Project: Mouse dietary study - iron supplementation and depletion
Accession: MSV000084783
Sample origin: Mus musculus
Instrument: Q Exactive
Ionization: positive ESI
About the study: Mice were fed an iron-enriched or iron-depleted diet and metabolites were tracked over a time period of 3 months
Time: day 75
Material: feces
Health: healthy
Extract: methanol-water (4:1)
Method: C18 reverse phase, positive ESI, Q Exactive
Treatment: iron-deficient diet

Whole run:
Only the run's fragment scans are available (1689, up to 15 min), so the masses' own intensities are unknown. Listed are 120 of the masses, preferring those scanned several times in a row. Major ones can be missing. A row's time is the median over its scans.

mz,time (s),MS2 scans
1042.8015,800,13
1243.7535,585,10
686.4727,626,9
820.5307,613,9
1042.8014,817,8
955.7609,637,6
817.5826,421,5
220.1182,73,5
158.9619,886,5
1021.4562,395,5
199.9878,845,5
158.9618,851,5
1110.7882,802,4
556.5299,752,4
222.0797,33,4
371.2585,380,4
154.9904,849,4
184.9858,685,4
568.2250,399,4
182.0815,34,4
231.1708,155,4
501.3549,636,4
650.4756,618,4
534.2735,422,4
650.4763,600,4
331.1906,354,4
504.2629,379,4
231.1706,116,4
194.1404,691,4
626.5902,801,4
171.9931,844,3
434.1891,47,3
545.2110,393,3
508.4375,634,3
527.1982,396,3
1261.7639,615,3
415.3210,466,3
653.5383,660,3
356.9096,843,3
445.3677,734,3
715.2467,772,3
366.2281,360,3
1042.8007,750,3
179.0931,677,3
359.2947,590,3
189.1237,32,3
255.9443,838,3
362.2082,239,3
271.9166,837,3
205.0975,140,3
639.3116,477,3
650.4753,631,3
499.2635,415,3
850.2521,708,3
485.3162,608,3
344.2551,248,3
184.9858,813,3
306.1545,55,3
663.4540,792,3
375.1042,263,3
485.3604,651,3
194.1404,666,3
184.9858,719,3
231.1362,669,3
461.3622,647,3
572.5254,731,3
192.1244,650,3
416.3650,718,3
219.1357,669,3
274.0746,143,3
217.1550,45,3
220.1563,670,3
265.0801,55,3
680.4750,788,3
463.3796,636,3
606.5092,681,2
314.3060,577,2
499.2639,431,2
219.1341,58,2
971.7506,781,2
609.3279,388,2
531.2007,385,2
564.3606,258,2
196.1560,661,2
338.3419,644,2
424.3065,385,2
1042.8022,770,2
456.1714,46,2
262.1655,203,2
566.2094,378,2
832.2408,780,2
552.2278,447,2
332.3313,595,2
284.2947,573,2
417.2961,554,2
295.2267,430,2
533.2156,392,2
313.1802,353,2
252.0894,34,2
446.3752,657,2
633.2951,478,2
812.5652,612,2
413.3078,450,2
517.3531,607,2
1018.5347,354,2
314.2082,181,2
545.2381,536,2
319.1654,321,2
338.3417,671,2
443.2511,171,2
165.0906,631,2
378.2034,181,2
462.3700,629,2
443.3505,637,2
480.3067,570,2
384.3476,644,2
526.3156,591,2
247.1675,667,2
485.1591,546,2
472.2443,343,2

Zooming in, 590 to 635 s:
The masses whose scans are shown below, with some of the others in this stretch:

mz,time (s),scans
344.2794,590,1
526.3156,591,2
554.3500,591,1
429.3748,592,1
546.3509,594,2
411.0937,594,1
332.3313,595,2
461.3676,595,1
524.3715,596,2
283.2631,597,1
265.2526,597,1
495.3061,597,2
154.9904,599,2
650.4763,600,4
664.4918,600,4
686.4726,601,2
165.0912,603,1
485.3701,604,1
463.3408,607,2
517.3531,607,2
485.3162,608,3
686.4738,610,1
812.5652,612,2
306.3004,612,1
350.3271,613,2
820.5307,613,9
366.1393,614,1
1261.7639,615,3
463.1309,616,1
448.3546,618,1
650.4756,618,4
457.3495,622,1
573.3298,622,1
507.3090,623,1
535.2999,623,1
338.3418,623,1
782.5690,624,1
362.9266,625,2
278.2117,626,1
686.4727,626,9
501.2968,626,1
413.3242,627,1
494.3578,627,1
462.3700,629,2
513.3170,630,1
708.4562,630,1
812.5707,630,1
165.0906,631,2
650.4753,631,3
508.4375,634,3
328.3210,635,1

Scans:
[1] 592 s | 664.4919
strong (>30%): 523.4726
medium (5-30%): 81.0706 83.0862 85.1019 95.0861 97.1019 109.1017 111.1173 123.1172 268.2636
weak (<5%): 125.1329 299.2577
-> Level 3: PE 30:0 | C35H70NO8P | [M+H]+. Only the total of carbons and double bonds is known.
Peak assignments: 81.0706 C6H9+ | 83.0862 C6H11+ | 85.1019 C6H13+ | 95.0861 C7H11+ | 97.1019 C7H13+ | 109.1017 C8H13+ | 111.1173 C8H15+ | 123.1172 C9H15+ | 268.2636 C17H34NO+ | 523.4726 C33H63O4+

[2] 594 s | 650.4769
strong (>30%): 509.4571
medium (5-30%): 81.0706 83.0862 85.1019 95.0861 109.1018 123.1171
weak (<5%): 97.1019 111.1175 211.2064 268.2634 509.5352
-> Lipid: PE 29:0 (C34H68NO8P, [M+H]+). Only the total of carbons and double bonds is known.
Peak assignments: 81.0706 C6H9+ | 83.0862 C6H11+ | 85.1019 C6H13+ | 95.0861 C7H11+ | 97.1019 C7H13+ | 109.1018 C8H13+ | 123.1171 C9H15+ | 211.2064 C14H27O+ | 268.2634 C17H34NO+ | 509.4571 C32H61O4+

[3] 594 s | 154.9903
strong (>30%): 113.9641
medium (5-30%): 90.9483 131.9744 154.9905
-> Likely inorganic or metal-containing ion.

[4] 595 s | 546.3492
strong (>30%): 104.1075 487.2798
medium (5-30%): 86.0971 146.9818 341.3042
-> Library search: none. No formula scored well. Low-mass fragments fit 104.1075 C5H14NO+, 86.0971 C5H12N+. Often a marker: 104.1075 (choline), 86.0971 (leucine or isoleucine immonium); isomers are possible.

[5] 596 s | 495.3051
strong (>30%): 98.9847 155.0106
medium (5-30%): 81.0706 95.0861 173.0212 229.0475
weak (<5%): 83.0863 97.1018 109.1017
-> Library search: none. No formula scored well. Low-mass fragments fit 95.0861 C7H11+, 81.0706 C6H9+.

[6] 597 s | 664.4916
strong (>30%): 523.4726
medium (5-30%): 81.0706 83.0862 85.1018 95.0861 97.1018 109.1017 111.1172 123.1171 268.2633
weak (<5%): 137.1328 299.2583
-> Fragments are those of a phosphatidylethanolamine. Mass fits PE 30:0, C35H70NO8P, as [M+H]+. Only the total of carbons and double bonds is known.
Peak assignments: 81.0706 C6H9+ | 83.0862 C6H11+ | 85.1018 C6H13+ | 95.0861 C7H11+ | 97.1018 C7H13+ | 109.1017 C8H13+ | 111.1172 C8H15+ | 123.1171 C9H15+ | 268.2633 C17H34NO+ | 299.2583 C18H35O3+ | 523.4726 C33H63O4+

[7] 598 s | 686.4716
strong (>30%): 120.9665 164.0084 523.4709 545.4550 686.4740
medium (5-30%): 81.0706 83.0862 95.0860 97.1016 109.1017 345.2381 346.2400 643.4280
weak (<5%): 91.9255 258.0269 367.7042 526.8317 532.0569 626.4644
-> Ion C35H70NNaO8P+, likely [M+Na]+ of C35H70NO8P; structure open.
Peak assignments: 81.0706 C6H9+ | 83.0862 C6H11+ | 95.0860 C7H11+ | 97.1016 C7H13+ | 109.1017 C8H13+ | 164.0084 C2H8NNaO4P+ | 523.4709 C31H64NaO4+ | 545.4550 C33H62NaO4+ | 686.4740 C35H70NNaO8P+ (precursor)

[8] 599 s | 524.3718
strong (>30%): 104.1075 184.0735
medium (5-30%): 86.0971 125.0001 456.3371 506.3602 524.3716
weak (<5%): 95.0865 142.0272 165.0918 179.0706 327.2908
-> [M+H]+ of LPC 18:0, C26H54NO7P (rule-based lipid annotation). The spectrum gives chain length, not branching or attachment site.
Peak assignments: 86.0971 C5H12N+ | 95.0865 C7H11+ | 104.1075 C5H14NO+ | 125.0001 C2H6O4P+ | 184.0735 C5H15NO4P+ | 506.3602 C26H53NO6P+ (loss of H2O) | 524.3716 C26H55NO7P+ (precursor)

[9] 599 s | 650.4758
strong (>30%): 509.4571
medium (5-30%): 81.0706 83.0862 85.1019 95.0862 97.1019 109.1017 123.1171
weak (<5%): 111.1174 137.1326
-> Level 3: PE 29:0 | C34H68NO8P | [M+H]+. Only the total of carbons and double bonds is known.
Peak assignments: 81.0706 C6H9+ | 83.0862 C6H11+ | 85.1019 C6H13+ | 95.0862 C7H11+ | 97.1019 C7H13+ | 109.1017 C8H13+ | 111.1174 C8H15+ | 123.1171 C9H15+ | 137.1326 C10H17+ | 509.4571 C32H61O4+

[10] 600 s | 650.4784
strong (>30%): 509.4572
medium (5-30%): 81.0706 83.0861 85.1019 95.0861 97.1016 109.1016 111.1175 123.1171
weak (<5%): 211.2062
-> PE 29:0, C34H68NO8P, [M+H]+; phosphatidylethanolamine by its class-specific fragments.
Peak assignments: 81.0706 C6H9+ | 83.0861 C6H11+ | 85.1019 C6H13+ | 95.0861 C7H11+ | 97.1016 C7H13+ | 109.1016 C8H13+ | 111.1175 C8H15+ | 123.1171 C9H15+ | 211.2062 C14H27O+ | 509.4572 C32H61O4+

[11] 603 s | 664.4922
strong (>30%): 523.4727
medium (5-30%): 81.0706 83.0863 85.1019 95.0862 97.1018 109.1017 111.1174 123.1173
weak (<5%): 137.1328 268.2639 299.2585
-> Lipid: PE 30:0 (C35H70NO8P, [M+H]+).
Peak assignments: 81.0706 C6H9+ | 83.0863 C6H11+ | 85.1019 C6H13+ | 95.0862 C7H11+ | 97.1018 C7H13+ | 109.1017 C8H13+ | 111.1174 C8H15+ | 123.1173 C9H15+ | 137.1328 C10H17+ | 268.2639 C17H34NO+ | 299.2585 C18H35O3+ | 523.4727 C33H63O4+

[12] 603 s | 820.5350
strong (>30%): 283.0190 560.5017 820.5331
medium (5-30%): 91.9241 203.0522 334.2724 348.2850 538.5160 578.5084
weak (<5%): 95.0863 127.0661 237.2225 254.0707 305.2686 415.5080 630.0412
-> Ion C40H80NNaO12P+, likely [M+Na]+ of C40H80NO12P; structure open. Likely class: Sphingolipids.
Peak assignments: 95.0863 C7H11+ | 203.0522 C6H12NaO6+ | 305.2686 C17H37O4+ | 334.2724 C19H37NNaO2+ | 560.5017 C34H67NNaO3+ | 820.5331 C40H80NNaO12P+ (precursor)

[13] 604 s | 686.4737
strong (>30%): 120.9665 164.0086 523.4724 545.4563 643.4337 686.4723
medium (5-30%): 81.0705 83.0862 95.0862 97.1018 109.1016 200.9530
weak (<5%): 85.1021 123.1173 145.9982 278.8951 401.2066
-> Ion C35H70NNaO8P+, likely [M+Na]+ of C35H70NO8P; structure open. Likely class: Glycerophospholipids.
Peak assignments: 81.0705 C6H9+ | 83.0862 C6H11+ | 85.1021 C6H13+ | 95.0862 C7H11+ | 97.1018 C7H13+ | 109.1016 C8H13+ | 164.0086 C2H8NNaO4P+ | 401.2066 C18H35NaO6P+ | 545.4563 C33H62NaO4+ | 643.4337 C33H65NaO8P+ (loss of C2H5N) | 686.4723 C35H70NNaO8P+ (precursor)

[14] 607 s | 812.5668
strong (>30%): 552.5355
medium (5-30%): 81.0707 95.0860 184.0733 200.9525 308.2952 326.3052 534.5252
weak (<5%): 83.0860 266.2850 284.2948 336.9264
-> Tentatively the lipid PI-Cer 35:0;O3 (C41H82NO12P, [M+H]+).
Peak assignments: 81.0707 C6H9+ | 95.0860 C7H11+ | 184.0733 C5H15NO4P+ | 308.2952 C20H38NO+ | 326.3052 C20H40NO2+ | 534.5252 C35H68NO2+ | 552.5355 C35H70NO3+

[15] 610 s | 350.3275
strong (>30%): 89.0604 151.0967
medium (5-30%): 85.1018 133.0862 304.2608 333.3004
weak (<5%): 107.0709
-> [M+NH4]+ of C19H40O4; a weak lead is 2-[2-(2-tridecoxyethoxy)ethoxy]ethanol, CCCCCCCCCCCCCOCCOCCOCCO or something close to it. Likely class: Organooxygen compounds.
Peak assignments: 85.1018 C6H13+ | 107.0709 C4H11O3+ | 151.0967 C6H15O4+ | 333.3004 C19H41O4+ (loss of NH3)

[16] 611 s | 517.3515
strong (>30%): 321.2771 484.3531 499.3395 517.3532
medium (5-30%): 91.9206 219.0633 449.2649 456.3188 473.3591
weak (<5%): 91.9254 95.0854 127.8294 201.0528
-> Ion C29H50NaO6+, likely [M+Na]+ of C29H50O6; structure open.
Peak assignments: 95.0854 C7H11+ | 201.0528 C10H10NaO3+ | 219.0633 C10H12NaO4+ | 321.2771 C19H38NaO2+ | 499.3395 C29H48NaO5+ (loss of H2O) | 517.3532 C29H50NaO6+ (precursor)

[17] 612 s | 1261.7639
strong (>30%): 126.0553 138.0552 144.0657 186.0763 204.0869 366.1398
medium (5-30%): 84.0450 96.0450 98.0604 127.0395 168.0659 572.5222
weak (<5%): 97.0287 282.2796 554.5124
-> Tentative composition C60H113N2O25+. This ion alone may not settle the call.
Peak assignments: 84.0450 C4H6NO+ | 96.0450 C5H6NO+ | 97.0287 C5H5O2+ | 98.0604 C5H8NO+ | 126.0553 C6H8NO2+ | 127.0395 C6H7O3+ | 138.0552 C7H8NO2+ | 144.0657 C6H10NO3+ | 168.0659 C8H10NO3+ | 186.0763 C8H12NO4+ | 204.0869 C8H14NO5+ | 282.2796 C18H36NO+ | 366.1398 C14H24NO10+

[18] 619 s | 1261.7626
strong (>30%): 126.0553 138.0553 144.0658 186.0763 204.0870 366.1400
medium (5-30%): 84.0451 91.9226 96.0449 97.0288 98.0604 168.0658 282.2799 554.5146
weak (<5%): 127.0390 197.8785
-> Tentative composition C60H113N2O25+. This ion alone may not settle the call.
Peak assignments: 84.0451 C4H6NO+ | 96.0449 C5H6NO+ | 97.0288 C5H5O2+ | 98.0604 C5H8NO+ | 126.0553 C6H8NO2+ | 138.0553 C7H8NO2+ | 144.0658 C6H10NO3+ | 168.0658 C8H10NO3+ | 186.0763 C8H12NO4+ | 204.0870 C8H14NO5+ | 282.2799 C18H36NO+ | 366.1400 C14H24NO10+

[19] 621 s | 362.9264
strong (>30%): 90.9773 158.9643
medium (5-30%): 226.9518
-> Likely salt cluster ion.

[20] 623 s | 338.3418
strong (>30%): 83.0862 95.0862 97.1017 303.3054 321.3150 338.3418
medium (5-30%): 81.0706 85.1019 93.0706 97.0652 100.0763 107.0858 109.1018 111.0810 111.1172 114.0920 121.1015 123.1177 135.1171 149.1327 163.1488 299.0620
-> Ion C22H44NO+, likely [M+H]+ of C22H43NO; structure open. Likely class: Fatty Acyls.
Peak assignments: 81.0706 C6H9+ | 83.0862 C6H11+ | 85.1019 C6H13+ | 93.0706 C7H9+ | 95.0862 C7H11+ | 97.0652 C6H9O+ | 97.1017 C7H13+ | 100.0763 C5H10NO+ | 107.0858 C8H11+ | 109.1018 C8H13+ | 111.0810 C7H11O+ | 111.1172 C8H15+ | 114.0920 C6H12NO+ | 121.1015 C9H13+ | 123.1177 C9H15+ | 135.1171 C10H15+ | 149.1327 C11H17+ | 163.1488 C12H19+ | 303.3054 C22H39+ (loss of H2O + NH3) | 321.3150 C22H41O+ (loss of NH3) | 338.3418 C22H44NO+ (precursor)

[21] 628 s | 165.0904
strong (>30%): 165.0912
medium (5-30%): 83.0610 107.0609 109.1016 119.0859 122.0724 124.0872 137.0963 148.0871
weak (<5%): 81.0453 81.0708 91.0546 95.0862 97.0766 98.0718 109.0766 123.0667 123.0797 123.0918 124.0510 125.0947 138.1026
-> Tentatively Duroquinone, CC1=C(C)C(=O)C(C)=C(C)C1=O (C10H12O2, [M+H]+).

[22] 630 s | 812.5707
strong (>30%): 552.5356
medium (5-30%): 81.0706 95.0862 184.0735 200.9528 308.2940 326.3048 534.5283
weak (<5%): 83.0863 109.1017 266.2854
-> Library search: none. No formula scored well. Low-mass fragments fit 95.0862 C7H11+, 81.0706 C6H9+.

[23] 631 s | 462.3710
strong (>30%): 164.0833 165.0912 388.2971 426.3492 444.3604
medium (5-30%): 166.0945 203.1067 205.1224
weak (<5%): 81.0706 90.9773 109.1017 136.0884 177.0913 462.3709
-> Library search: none. Ranked ion formulas (unconfirmed): C25H53NO4P+, score 0.63; C27H48N3O3+, score 0.35. If right, neutral C25H52NO4P, [M+H]+. Under C25H53NO4P+: fragment formulas: 444.3604 C25H51NO3P+, 388.2971 C21H43NO3P+, 81.0706 C6H9+. Neutral losses: H2O to 444.3604.

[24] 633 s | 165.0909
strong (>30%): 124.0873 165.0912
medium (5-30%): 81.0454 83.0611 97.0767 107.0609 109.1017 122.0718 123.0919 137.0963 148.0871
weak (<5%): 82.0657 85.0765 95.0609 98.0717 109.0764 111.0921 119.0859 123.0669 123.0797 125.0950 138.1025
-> Ion formula C10H13O2+; adduct and structure open. This scan alone may not settle the call.

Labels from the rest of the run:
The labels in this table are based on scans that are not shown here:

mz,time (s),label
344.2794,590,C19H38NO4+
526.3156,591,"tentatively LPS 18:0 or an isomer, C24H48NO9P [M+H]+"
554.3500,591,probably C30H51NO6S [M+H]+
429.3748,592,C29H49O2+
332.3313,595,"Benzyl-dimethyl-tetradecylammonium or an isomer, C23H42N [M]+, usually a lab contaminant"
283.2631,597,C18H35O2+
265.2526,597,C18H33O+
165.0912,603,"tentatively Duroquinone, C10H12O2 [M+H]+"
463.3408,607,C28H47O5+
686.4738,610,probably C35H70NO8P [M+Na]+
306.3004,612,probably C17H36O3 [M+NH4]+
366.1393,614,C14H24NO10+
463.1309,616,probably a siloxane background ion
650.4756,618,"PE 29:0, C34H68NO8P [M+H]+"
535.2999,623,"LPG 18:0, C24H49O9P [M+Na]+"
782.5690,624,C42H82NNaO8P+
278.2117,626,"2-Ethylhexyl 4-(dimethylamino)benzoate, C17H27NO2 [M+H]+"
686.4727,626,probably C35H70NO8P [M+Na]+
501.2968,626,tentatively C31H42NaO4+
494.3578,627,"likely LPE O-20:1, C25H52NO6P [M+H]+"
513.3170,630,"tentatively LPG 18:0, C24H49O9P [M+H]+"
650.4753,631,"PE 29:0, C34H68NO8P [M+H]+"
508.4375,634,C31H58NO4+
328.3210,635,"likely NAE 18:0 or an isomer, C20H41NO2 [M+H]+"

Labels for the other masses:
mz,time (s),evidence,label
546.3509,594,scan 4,unknown
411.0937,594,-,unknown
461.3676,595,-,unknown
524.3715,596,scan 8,"LPC 18:0, C26H54NO7P [M+H]+"
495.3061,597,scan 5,unknown
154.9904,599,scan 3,probably an inorganic or metal-containing ion
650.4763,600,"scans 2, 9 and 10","PE 29:0, C34H68NO8P [M+H]+"
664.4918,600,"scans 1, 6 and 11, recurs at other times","PE 30:0, C35H70NO8P [M+H]+ (perhaps background, or a peak's tail)"
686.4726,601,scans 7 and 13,probably C35H70NO8P [M+Na]+
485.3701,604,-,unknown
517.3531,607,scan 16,probably C29H50O6 [M+Na]+
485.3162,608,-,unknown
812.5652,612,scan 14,"tentatively PI-Cer 35:0;O3, C41H82NO12P [M+H]+"
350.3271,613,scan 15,"tentatively 2-[2-(2-tridecoxyethoxy)ethoxy]ethanol or an isomer, C19H40O4 [M+NH4]+, usually a lab contaminant"
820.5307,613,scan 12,probably C40H80NO12P [M+Na]+
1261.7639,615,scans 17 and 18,tentatively C60H113N2O25+
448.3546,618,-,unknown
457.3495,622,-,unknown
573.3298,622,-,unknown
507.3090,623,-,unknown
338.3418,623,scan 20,probably C22H43NO [M+H]+
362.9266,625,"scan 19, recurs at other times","probably a salt cluster ion (perhaps background, or a peak's tail)"
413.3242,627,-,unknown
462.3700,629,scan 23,unknown
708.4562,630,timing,probably [M+2Na-H]+ of the molecule that gives 686.4727 (C35H70NO8P)
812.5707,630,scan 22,unknown
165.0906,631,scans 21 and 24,"tentatively Duroquinone, C10H12O2 [M+H]+"

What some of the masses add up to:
- At 626 s, 2 masses probably come from one molecule, C35H70NO8P: 686.4727 [M+Na]+ and 708.4562 [M+2Na-H]+.